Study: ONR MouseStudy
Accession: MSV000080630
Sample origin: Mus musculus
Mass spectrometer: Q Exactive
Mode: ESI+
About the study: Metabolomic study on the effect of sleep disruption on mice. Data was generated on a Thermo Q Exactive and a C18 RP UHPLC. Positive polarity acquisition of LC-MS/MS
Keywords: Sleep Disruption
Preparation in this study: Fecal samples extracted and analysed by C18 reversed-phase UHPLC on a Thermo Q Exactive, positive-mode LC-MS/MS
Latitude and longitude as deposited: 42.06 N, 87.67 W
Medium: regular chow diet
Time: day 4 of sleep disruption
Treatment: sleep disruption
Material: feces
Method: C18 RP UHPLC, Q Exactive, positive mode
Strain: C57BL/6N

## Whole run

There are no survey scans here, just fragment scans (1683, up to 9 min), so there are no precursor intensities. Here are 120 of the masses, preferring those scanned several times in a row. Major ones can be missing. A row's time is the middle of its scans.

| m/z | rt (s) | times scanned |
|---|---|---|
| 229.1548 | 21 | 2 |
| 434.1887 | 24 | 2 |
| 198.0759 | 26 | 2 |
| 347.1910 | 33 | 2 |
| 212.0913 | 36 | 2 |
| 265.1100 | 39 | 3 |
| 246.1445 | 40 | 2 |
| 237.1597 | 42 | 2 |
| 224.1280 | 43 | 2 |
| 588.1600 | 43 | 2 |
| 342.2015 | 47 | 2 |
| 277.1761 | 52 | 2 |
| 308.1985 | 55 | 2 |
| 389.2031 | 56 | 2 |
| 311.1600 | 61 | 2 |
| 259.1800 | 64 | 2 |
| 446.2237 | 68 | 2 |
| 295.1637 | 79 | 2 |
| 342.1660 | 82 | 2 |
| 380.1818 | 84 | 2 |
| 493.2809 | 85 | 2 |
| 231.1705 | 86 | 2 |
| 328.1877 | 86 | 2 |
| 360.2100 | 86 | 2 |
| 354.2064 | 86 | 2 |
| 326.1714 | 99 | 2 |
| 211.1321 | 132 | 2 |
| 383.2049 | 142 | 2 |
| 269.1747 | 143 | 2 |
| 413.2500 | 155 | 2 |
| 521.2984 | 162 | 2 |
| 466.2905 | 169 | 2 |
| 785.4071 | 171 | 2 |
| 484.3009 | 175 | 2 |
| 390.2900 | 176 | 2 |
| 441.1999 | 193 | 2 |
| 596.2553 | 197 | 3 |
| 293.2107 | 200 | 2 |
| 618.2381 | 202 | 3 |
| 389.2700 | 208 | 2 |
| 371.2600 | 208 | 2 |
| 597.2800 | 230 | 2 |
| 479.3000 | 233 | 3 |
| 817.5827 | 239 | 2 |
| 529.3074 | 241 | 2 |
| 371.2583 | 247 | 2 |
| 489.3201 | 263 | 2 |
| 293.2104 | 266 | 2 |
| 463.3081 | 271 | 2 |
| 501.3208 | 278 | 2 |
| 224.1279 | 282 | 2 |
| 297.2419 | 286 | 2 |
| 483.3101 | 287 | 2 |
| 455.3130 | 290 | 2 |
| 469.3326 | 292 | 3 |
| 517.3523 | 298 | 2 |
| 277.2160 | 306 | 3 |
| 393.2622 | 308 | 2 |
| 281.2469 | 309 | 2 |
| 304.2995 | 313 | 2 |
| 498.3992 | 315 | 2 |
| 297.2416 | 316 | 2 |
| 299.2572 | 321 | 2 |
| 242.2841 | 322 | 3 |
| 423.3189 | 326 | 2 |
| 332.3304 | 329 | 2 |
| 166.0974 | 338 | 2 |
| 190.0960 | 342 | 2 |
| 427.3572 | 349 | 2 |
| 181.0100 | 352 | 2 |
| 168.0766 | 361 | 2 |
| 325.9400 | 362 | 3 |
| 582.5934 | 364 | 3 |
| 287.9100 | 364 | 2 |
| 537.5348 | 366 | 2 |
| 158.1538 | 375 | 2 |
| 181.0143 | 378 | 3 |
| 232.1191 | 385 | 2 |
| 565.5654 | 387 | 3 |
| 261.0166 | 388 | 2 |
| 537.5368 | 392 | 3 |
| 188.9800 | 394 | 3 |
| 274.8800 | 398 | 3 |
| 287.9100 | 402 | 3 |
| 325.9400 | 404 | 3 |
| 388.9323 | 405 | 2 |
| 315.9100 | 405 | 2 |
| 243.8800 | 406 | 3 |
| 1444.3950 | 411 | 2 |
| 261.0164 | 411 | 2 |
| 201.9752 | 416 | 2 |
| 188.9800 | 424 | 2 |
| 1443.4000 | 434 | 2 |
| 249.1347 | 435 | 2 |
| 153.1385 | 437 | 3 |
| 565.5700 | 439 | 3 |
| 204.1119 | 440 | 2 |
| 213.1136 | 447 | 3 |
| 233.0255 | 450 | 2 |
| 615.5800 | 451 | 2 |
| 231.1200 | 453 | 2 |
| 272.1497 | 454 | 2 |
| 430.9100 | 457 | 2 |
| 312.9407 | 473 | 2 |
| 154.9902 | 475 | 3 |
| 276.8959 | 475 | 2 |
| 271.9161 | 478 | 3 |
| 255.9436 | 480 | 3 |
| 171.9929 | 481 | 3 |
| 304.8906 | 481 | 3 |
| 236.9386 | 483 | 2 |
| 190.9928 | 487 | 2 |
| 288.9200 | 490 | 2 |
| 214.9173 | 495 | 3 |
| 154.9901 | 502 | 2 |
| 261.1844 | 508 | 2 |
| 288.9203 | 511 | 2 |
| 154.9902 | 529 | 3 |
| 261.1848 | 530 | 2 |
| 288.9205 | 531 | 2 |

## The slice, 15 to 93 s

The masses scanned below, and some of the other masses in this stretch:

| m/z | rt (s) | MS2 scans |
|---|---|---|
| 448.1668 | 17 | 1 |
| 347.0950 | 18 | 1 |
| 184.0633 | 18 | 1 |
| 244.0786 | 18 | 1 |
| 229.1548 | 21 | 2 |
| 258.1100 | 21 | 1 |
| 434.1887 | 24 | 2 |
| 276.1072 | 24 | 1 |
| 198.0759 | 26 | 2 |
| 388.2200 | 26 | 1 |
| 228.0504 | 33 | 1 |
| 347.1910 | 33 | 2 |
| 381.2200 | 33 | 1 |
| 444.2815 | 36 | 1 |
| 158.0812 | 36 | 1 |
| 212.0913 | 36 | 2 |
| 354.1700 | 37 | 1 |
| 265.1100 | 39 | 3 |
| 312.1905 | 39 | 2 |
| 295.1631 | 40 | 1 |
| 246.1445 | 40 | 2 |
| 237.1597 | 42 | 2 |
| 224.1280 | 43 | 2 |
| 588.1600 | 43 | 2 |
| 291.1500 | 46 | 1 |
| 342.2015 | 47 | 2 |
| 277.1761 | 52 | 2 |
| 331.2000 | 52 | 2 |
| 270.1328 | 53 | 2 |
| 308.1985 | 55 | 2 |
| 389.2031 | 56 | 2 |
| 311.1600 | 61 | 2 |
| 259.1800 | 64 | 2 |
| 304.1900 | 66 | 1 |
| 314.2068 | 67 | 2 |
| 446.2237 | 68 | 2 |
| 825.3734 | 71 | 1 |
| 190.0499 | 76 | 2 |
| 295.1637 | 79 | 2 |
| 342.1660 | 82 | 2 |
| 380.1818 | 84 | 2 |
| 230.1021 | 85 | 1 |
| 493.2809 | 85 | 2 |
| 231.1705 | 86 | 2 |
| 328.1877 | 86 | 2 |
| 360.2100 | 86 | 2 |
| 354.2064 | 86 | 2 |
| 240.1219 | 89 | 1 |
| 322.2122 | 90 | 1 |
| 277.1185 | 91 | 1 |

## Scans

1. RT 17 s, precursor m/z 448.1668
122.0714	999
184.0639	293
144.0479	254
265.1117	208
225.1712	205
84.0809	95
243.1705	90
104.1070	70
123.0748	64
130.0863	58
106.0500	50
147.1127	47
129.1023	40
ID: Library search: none. No formula scored well. Fragments with one fitting formula: 104.1070 C5H14NO+, 84.0809 C5H10N+.

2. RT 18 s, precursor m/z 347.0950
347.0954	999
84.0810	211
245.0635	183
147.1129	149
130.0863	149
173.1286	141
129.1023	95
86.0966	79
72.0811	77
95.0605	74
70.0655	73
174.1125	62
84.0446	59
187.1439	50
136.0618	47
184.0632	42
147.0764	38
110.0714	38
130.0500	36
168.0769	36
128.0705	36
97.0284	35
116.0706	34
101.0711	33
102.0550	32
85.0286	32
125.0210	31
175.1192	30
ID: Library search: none. No formula scored well. Fragments with one fitting formula: 147.0764 C5H11N2O3+, 130.0500 C5H8NO3+, 116.0706 C5H10NO2+, 102.0550 C4H8NO2+, 101.0711 C4H9N2O+, 95.0605 C5H7N2+, 86.0966 C5H12N+, 85.0286 C4H5O2+, 84.0810 C5H10N+, 84.0446 C4H6NO+, 72.0811 C4H10N+, 70.0655 C4H8N+.

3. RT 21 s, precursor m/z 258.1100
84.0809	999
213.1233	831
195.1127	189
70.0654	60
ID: Tentative composition C13H17NNaO3+. This ion alone may not settle the call.

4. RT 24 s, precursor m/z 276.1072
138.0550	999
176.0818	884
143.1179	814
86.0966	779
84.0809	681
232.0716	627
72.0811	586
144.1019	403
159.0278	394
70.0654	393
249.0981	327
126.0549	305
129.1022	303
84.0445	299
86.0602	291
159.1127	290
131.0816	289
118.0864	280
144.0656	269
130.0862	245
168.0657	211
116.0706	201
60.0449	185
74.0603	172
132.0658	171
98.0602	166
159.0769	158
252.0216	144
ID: Tentatively N-Acetylmuramic Acid, CC(=O)NC1C(O)OC(CO)C(O)C1OC(C)C(=O)O (C11H19NO8, [M+H-H2O]+). A better scan would help confirm this.
Peak assignments: m/z 249.0981 C10H17O7+ (HCN lost) | m/z 168.0657 C8H10NO3+ | m/z 144.1019 C7H14NO2+ | m/z 144.0656 C6H10NO3+ | m/z 138.0550 C7H8NO2+ | m/z 132.0658 C5H10NO3+ | m/z 130.0862 C6H12NO2+ | m/z 126.0549 C6H8NO2+ | m/z 118.0864 C5H12NO2+ | m/z 116.0706 C5H10NO2+ | m/z 98.0602 C5H8NO+ | m/z 86.0966 C5H12N+ | m/z 86.0602 C4H8NO+ | m/z 84.0809 C5H10N+ | m/z 84.0445 C4H6NO+ | m/z 74.0603 C3H8NO+ | m/z 72.0811 C4H10N+ | m/z 70.0654 C4H8N+ | m/z 60.0449 C2H6NO+
Chance of each structure: N-Acetylmuramic Acid, CC(=O)NC1C(O)OC(CO)C(O)C1OC(C)C(=O)O as [M+H-H2O]+, p=0.62 | CC(O)=NC1C2OCC(O2)C(O)C1OC(C)C(=O)O as [M+H]+, p=0.14 | not listed, p=0.24

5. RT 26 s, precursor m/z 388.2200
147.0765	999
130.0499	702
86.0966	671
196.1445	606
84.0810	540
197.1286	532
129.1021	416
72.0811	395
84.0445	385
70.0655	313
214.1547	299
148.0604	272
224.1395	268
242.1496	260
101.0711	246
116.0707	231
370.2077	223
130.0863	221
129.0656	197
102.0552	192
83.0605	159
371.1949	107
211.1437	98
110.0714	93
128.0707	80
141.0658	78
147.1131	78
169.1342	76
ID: Tentatively Gln-Leu-Gln, CC(C)CC(NC(=O)C(N)CCC(N)=O)C(=O)NC(CCC(N)=O)C(=O)O or a related isomer (C16H29N5O6, [M+H]+).
Peak assignments: m/z 371.1949 C16H27N4O6+ (NH3 lost) | m/z 370.2077 C16H28N5O5+ (H2O lost) | m/z 242.1496 C11H20N3O3+ | m/z 224.1395 C11H18N3O2+ | m/z 214.1547 C10H20N3O2+ | m/z 211.1437 C11H19N2O2+ | m/z 197.1286 C10H17N2O2+ | m/z 196.1445 C10H18N3O+ | m/z 169.1342 C9H17N2O+ | m/z 148.0604 C5H10NO4+ | m/z 147.1131 C6H15N2O2+ | m/z 147.0765 C5H11N2O3+ | m/z 141.0658 C6H9N2O2+ | m/z 130.0863 C6H12NO2+ | m/z 130.0499 C5H8NO3+ | m/z 129.1021 C6H13N2O+ | m/z 129.0656 C5H9N2O2+ | m/z 128.0707 C6H10NO2+ | m/z 116.0707 C5H10NO2+ | m/z 110.0714 C5H8N3+ | m/z 102.0552 C4H8NO2+ | m/z 101.0711 C4H9N2O+ | m/z 86.0966 C5H12N+ | m/z 84.0810 C5H10N+ | m/z 84.0445 C4H6NO+ | m/z 83.0605 C4H7N2+ | m/z 72.0811 C4H10N+ | m/z 70.0655 C4H8N+
Chance of each structure for C16H29N5O6 [M+H]+: Gln-Leu-Gln, CC(C)CC(NC(=O)C(N)CCC(N)=O)C(=O)NC(CCC(N)=O)C(=O)O, p=0.14 | not listed, p=0.86

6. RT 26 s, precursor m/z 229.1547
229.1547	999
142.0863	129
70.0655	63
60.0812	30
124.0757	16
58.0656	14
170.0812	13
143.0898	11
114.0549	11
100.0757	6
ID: [M]+ of C11H21N2O3, probably Tmap, CC(C(=O)N1CCCC1C(=O)[O-])[N+](C)(C)C.
Peak assignments: m/z 229.1547 C11H21N2O3+ precursor | m/z 170.0812 C8H12NO3+ (C3H9N lost) | m/z 142.0863 C7H12NO2+ (C4H9NO lost) | m/z 124.0757 C7H10NO+ | m/z 114.0549 C5H8NO2+ | m/z 100.0757 C5H10NO+ | m/z 70.0655 C4H8N+ pyrrolinium (proline/pyrrolidine immonium) | m/z 60.0812 C3H10N+ protonated trimethylamine | m/z 58.0656 C3H8N+
Chance of each structure for C11H20N2O3 [M]+: Tmap, CC(C(=O)N1CCCC1C(=O)[O-])[N+](C)(C)C, p=0.71 | not listed, p=0.29

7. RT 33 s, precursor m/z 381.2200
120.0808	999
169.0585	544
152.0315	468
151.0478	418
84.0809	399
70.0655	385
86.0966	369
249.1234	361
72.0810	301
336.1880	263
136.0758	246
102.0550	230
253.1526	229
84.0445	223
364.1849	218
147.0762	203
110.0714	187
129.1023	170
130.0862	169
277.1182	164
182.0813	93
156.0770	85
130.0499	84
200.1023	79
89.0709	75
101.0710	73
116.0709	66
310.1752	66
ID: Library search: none. No formula scored well. Fragments with one fitting formula: 147.0762 C5H11N2O3+, 130.0499 C5H8NO3+, 120.0808 C8H10N+, 116.0709 C5H10NO2+, 102.0550 C4H8NO2+, 101.0710 C4H9N2O+, 89.0709 C3H9N2O+, 86.0966 C5H12N+, 84.0809 C5H10N+, 84.0445 C4H6NO+, 72.0810 C4H10N+, 70.0655 C4H8N+.

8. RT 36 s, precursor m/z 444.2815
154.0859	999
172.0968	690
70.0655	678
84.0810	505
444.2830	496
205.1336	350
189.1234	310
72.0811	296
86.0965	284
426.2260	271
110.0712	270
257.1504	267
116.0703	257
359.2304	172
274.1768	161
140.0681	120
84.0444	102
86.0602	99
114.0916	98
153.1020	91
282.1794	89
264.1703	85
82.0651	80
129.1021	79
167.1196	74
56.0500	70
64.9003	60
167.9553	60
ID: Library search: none. No formula scored well. Fragments with one fitting formula: 116.0703 C5H10NO2+, 86.0965 C5H12N+, 86.0602 C4H8NO+, 84.0810 C5H10N+, 84.0444 C4H6NO+, 82.0651 C5H8N+, 72.0811 C4H10N+, 70.0655 C4H8N+, 56.0500 C3H6N+.

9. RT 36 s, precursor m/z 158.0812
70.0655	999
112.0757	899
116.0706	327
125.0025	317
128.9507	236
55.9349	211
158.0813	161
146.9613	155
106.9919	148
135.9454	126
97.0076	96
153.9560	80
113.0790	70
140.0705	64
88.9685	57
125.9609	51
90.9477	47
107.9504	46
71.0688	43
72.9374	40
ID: [M+H]+ of C7H11NO3, probably N-acetylproline, CC(=O)N1CCCC1C(=O)O.
Peak assignments: m/z 158.0813 C7H12NO3+ precursor | m/z 140.0705 C7H10NO2+ (H2O lost) | m/z 116.0706 C5H10NO2+ (C2H2O lost) | m/z 112.0757 C6H10NO+ (CH2O2 lost) | m/z 70.0655 C4H8N+ pyrrolinium (proline/pyrrolidine immonium)
Chance of each structure for C7H11NO3 [M+H]+: N-acetylproline, CC(=O)N1CCCC1C(=O)O, p=0.71 | not listed, p=0.29

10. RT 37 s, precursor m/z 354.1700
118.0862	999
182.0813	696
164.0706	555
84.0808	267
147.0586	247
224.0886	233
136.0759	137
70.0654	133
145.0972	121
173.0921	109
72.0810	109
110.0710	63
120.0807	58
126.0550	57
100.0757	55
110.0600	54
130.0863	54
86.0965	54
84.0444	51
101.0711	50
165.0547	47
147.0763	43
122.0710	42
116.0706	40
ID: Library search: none. No formula scored well. Fragments with one fitting formula: 173.0921 C7H13N2O3+, 145.0972 C6H13N2O2+, 120.0807 C8H10N+, 118.0862 C5H12NO2+, 110.0710 C5H8N3+, 86.0965 C5H12N+, 84.0808 C5H10N+, 84.0444 C4H6NO+, 72.0810 C4H10N+, 70.0654 C4H8N+.

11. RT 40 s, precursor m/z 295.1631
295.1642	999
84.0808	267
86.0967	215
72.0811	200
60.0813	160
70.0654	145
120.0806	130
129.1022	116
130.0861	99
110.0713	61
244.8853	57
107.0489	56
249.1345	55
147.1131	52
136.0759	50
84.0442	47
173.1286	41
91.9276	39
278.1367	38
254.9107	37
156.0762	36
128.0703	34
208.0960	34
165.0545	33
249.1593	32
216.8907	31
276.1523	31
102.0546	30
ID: Tentative composition C15H23N2O4+. A better scan would help confirm this.
Peak assignments: m/z 295.1642 C15H23N2O4+ precursor | m/z 249.1593 C14H21N2O2+ (CH2O2 lost) | m/z 249.1345 C14H19NO3+• | m/z 208.0960 C11H14NO3+ (C4H9NO lost) | m/z 173.1286 C8H17N2O2+ | m/z 165.0545 C9H9O3+ | m/z 147.1131 C6H15N2O2+ | m/z 136.0759 C8H10NO+ | m/z 130.0861 C6H12NO2+ | m/z 129.1022 C6H13N2O+ | m/z 128.0703 C6H10NO2+ | m/z 120.0806 C8H10N+ | m/z 107.0489 C7H7O+ | m/z 102.0546 C4H8NO2+ | m/z 86.0967 C5H12N+ | m/z 84.0808 C5H10N+ | m/z 84.0442 C4H6NO+ | m/z 72.0811 C4H10N+ | m/z 70.0654 C4H8N+ | m/z 60.0813 C3H10N+

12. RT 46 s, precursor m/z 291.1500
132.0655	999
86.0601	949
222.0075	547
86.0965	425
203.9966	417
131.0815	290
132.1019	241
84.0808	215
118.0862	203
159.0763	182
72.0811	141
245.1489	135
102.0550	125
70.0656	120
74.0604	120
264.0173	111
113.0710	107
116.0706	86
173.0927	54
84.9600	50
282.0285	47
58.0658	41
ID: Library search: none. No formula scored well. Fragments with one fitting formula: 159.0763 C6H11N2O3+, 132.0655 C5H10NO3+, 131.0815 C5H11N2O2+, 118.0862 C5H12NO2+, 116.0706 C5H10NO2+, 113.0710 C5H9N2O+, 102.0550 C4H8NO2+, 86.0965 C5H12N+, 86.0601 C4H8NO+, 84.0808 C5H10N+, 74.0604 C3H8NO+, 72.0811 C4H10N+, 70.0656 C4H8N+.

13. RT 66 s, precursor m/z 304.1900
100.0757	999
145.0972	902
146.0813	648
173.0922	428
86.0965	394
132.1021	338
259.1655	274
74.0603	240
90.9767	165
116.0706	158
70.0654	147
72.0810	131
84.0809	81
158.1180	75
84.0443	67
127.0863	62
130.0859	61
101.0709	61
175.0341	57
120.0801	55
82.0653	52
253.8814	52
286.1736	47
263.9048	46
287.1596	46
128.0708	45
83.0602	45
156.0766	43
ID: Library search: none. No formula scored well. Fragments with one fitting formula: 158.1180 C8H16NO2+, 146.0813 C6H12NO3+, 120.0801 C8H10N+, 116.0706 C5H10NO2+, 101.0709 C4H9N2O+, 86.0965 C5H12N+, 84.0809 C5H10N+, 84.0443 C4H6NO+, 82.0653 C5H8N+, 74.0603 C3H8NO+, 72.0810 C4H10N+, 70.0654 C4H8N+.

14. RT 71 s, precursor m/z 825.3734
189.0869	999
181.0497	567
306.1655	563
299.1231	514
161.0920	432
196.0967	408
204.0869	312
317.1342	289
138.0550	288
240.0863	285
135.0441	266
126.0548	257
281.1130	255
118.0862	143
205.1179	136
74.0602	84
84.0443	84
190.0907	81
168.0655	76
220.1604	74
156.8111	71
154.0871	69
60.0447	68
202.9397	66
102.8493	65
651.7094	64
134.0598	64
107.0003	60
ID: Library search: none. No formula scored well. Fragments with one fitting formula: 161.0920 C6H13N2O3+, 154.0871 C8H12NO2+, 118.0862 C5H12NO2+, 84.0443 C4H6NO+, 74.0602 C3H8NO+, 60.0447 C2H6NO+.

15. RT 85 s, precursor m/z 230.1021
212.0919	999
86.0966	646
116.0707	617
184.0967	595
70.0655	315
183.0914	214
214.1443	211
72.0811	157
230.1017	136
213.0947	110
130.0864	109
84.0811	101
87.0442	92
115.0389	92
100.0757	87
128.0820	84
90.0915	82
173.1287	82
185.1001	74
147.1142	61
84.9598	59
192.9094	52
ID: Tentatively 1-(4-carboxybutanoyl)pyrrolidine-2-carboxylic acid, O=C(O)CCCC(=O)N1CCCC1C(=O)O (C10H15NO5, [M+H]+).
Peak assignments: m/z 230.1017 C10H16NO5+ precursor | m/z 212.0919 C10H14NO4+ (H2O lost) | m/z 184.0967 C9H14NO3+ (CH2O2 lost) | m/z 130.0864 C6H12NO2+ | m/z 116.0707 C5H10NO2+ | m/z 115.0389 C5H7O3+ | m/z 100.0757 C5H10NO+ | m/z 90.0915 C4H12NO+ | m/z 87.0442 C4H7O2+ | m/z 86.0966 C5H12N+ | m/z 84.0811 C5H10N+ | m/z 72.0811 C4H10N+ | m/z 70.0655 C4H8N+
Chance of each structure for C10H15NO5 [M+H]+: 1-(4-carboxybutanoyl)pyrrolidine-2-carboxylic acid, O=C(O)CCCC(=O)N1CCCC1C(=O)O, p=0.62 | CC(CC(=O)O)C(=O)N1CCCC1C(=O)O, p=0.04 | 1-[(3R)-3-carboxybutanoyl]pyrrolidine-2-carboxylic acid, CC(CC(=O)N1CCCC1C(=O)O)C(=O)O, p=0.03 | not listed, p=0.31

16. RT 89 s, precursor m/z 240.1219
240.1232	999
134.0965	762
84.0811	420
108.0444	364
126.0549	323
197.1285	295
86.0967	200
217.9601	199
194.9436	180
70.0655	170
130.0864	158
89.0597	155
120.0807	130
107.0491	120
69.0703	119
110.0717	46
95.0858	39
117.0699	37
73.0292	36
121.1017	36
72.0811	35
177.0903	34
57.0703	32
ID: Ion C12H18NO4+, likely [M+H]+ of C12H17NO4; structure open. A better scan would help confirm this.
Peak assignments: m/z 240.1232 C12H18NO4+ precursor | m/z 177.0903 C11H13O2+ (CH5NO2 lost) | m/z 134.0965 C9H12N+ | m/z 130.0864 C6H12NO2+ | m/z 126.0549 C6H8NO2+ | m/z 121.1017 C9H13+ | m/z 120.0807 C8H10N+ | m/z 117.0699 C9H9+ | m/z 108.0444 C6H6NO+ | m/z 107.0491 C7H7O+ | m/z 95.0858 C7H11+ | m/z 89.0597 C4H9O2+ | m/z 86.0967 C5H12N+ | m/z 84.0811 C5H10N+ | m/z 73.0292 C3H5O2+ | m/z 72.0811 C4H10N+ | m/z 70.0655 C4H8N+ | m/z 69.0703 C5H9+ | m/z 57.0703 C4H9+

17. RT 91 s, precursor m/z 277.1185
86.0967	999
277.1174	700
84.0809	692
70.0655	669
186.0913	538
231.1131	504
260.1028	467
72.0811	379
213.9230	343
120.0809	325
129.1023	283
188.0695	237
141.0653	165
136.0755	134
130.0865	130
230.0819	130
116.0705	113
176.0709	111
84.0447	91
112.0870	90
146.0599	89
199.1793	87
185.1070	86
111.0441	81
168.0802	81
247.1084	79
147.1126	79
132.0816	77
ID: Ion C14H17N2O4+, likely [M+H]+ of C14H16N2O4; structure open.
Peak assignments: m/z 277.1174 C14H17N2O4+ precursor | m/z 247.1084 C13H15N2O3+ (CH2O lost) | m/z 231.1131 C13H15N2O2+ (CH2O2 lost) | m/z 230.0819 C13H12NO3+ (CH5NO lost) | m/z 186.0913 C12H12NO+ (C2H5NO3 lost) | m/z 185.1070 C12H13N2+ (C2H4O4 lost) | m/z 176.0709 C10H10NO2+ | m/z 168.0802 C12H10N+ | m/z 146.0599 C9H8NO+ | m/z 141.0653 C6H9N2O2+ | m/z 136.0755 C8H10NO+ | m/z 132.0816 C9H10N+ | m/z 130.0865 C6H12NO2+ | m/z 129.1023 C6H13N2O+ | m/z 120.0809 C8H10N+ | m/z 116.0705 C5H10NO2+ | m/z 111.0441 C6H7O2+ | m/z 86.0967 C5H12N+ | m/z 84.0809 C5H10N+ | m/z 84.0447 C4H6NO+ | m/z 72.0811 C4H10N+ | m/z 70.0655 C4H8N+

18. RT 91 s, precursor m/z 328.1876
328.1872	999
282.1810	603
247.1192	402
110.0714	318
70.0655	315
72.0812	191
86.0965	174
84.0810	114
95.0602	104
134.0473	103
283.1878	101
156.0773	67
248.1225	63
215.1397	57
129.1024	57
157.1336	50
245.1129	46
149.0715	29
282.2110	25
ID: Ion C15H26N3O5+, likely [M+H]+ of C15H25N3O5; structure open.
Peak assignments: m/z 328.1872 C15H26N3O5+ precursor | m/z 283.1878 C14H25N3O3+• | m/z 282.1810 C14H24N3O3+ (CH2O2 lost) | m/z 247.1192 C14H17NO3+• | m/z 245.1129 C10H17N2O5+ (C5H9N lost) | m/z 215.1397 C10H19N2O3+ | m/z 157.1336 C8H17N2O+ | m/z 156.0773 C6H10N3O2+ | m/z 149.0715 C8H9N2O+ | m/z 134.0473 C7H6N2O+• | m/z 129.1024 C6H13N2O+ | m/z 110.0714 C5H8N3+ | m/z 95.0602 C5H7N2+ | m/z 86.0965 C5H12N+ | m/z 84.0810 C5H10N+ | m/z 72.0812 C4H10N+ | m/z 70.0655 C4H8N+
Chance of each structure for C15H25N3O5 [M+H]+: O=C(CCCCCCC(O)CO)NC(Cc1cnc[nH]1)C(=O)O (in silico), p=0.11 | not listed, p=0.89

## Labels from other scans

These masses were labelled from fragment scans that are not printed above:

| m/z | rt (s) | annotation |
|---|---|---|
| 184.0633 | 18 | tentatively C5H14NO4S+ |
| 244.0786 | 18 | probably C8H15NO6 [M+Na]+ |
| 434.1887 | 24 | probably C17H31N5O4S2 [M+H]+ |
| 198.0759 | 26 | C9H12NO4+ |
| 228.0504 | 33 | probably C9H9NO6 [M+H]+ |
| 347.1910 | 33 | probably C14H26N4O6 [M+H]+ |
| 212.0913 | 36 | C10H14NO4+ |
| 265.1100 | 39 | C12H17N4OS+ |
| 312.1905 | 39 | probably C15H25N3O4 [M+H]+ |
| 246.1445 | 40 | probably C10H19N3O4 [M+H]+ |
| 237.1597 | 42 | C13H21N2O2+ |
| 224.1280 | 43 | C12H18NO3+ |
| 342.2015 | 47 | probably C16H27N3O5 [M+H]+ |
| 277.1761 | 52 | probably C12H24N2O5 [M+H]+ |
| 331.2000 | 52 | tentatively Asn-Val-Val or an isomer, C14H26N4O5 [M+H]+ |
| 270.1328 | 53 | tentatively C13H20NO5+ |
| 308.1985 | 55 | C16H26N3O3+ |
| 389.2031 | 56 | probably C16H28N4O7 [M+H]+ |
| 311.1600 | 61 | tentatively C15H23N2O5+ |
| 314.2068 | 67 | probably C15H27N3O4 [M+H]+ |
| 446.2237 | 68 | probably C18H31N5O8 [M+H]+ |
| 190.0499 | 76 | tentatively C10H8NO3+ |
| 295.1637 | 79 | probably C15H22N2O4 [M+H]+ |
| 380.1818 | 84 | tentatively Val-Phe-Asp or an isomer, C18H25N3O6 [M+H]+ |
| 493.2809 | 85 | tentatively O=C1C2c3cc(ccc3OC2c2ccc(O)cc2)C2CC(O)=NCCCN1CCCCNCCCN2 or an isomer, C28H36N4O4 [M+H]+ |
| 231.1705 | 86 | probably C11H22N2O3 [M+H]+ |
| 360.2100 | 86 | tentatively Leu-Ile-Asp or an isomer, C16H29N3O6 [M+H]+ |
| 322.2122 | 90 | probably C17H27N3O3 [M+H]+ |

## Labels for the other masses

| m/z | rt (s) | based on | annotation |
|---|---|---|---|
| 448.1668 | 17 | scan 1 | no label |
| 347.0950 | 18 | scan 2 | no label |
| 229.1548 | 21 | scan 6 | likely Tmap, C11H21N2O3 [M]+ |
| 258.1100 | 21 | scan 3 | tentatively C13H17NNaO3+ |
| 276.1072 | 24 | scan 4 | tentatively N-Acetylmuramic Acid, C11H19NO8 [M+H-H2O]+ |
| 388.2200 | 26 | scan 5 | tentatively Gln-Leu-Gln or an isomer, C16H29N5O6 [M+H]+ |
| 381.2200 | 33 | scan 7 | no label |
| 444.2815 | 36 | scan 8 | no label |
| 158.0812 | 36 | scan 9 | likely N-acetylproline, C7H11NO3 [M+H]+ |
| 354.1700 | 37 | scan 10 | no label |
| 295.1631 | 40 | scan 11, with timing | probably [M+H-NH3]+ of the molecule that gives 312.1905 (C15H25N3O4) |
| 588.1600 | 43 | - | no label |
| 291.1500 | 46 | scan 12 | no label |
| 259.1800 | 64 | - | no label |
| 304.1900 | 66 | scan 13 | no label |
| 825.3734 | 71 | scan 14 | no label |
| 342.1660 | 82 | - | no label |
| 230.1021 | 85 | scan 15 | tentatively 1-(4-carboxybutanoyl)pyrrolidine-2-carboxylic acid, C10H15NO5 [M+H]+ |
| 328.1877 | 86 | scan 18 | probably C15H25N3O5 [M+H]+ |
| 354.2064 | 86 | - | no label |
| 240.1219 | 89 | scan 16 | probably C12H17NO4 [M+H]+ |
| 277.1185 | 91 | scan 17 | probably C14H16N2O4 [M+H]+ |

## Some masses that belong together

- At 39 s, 2 masses probably come from one molecule, C15H25N3O4: 312.1905 [M+H]+ and 295.1631 [M+H-NH3]+.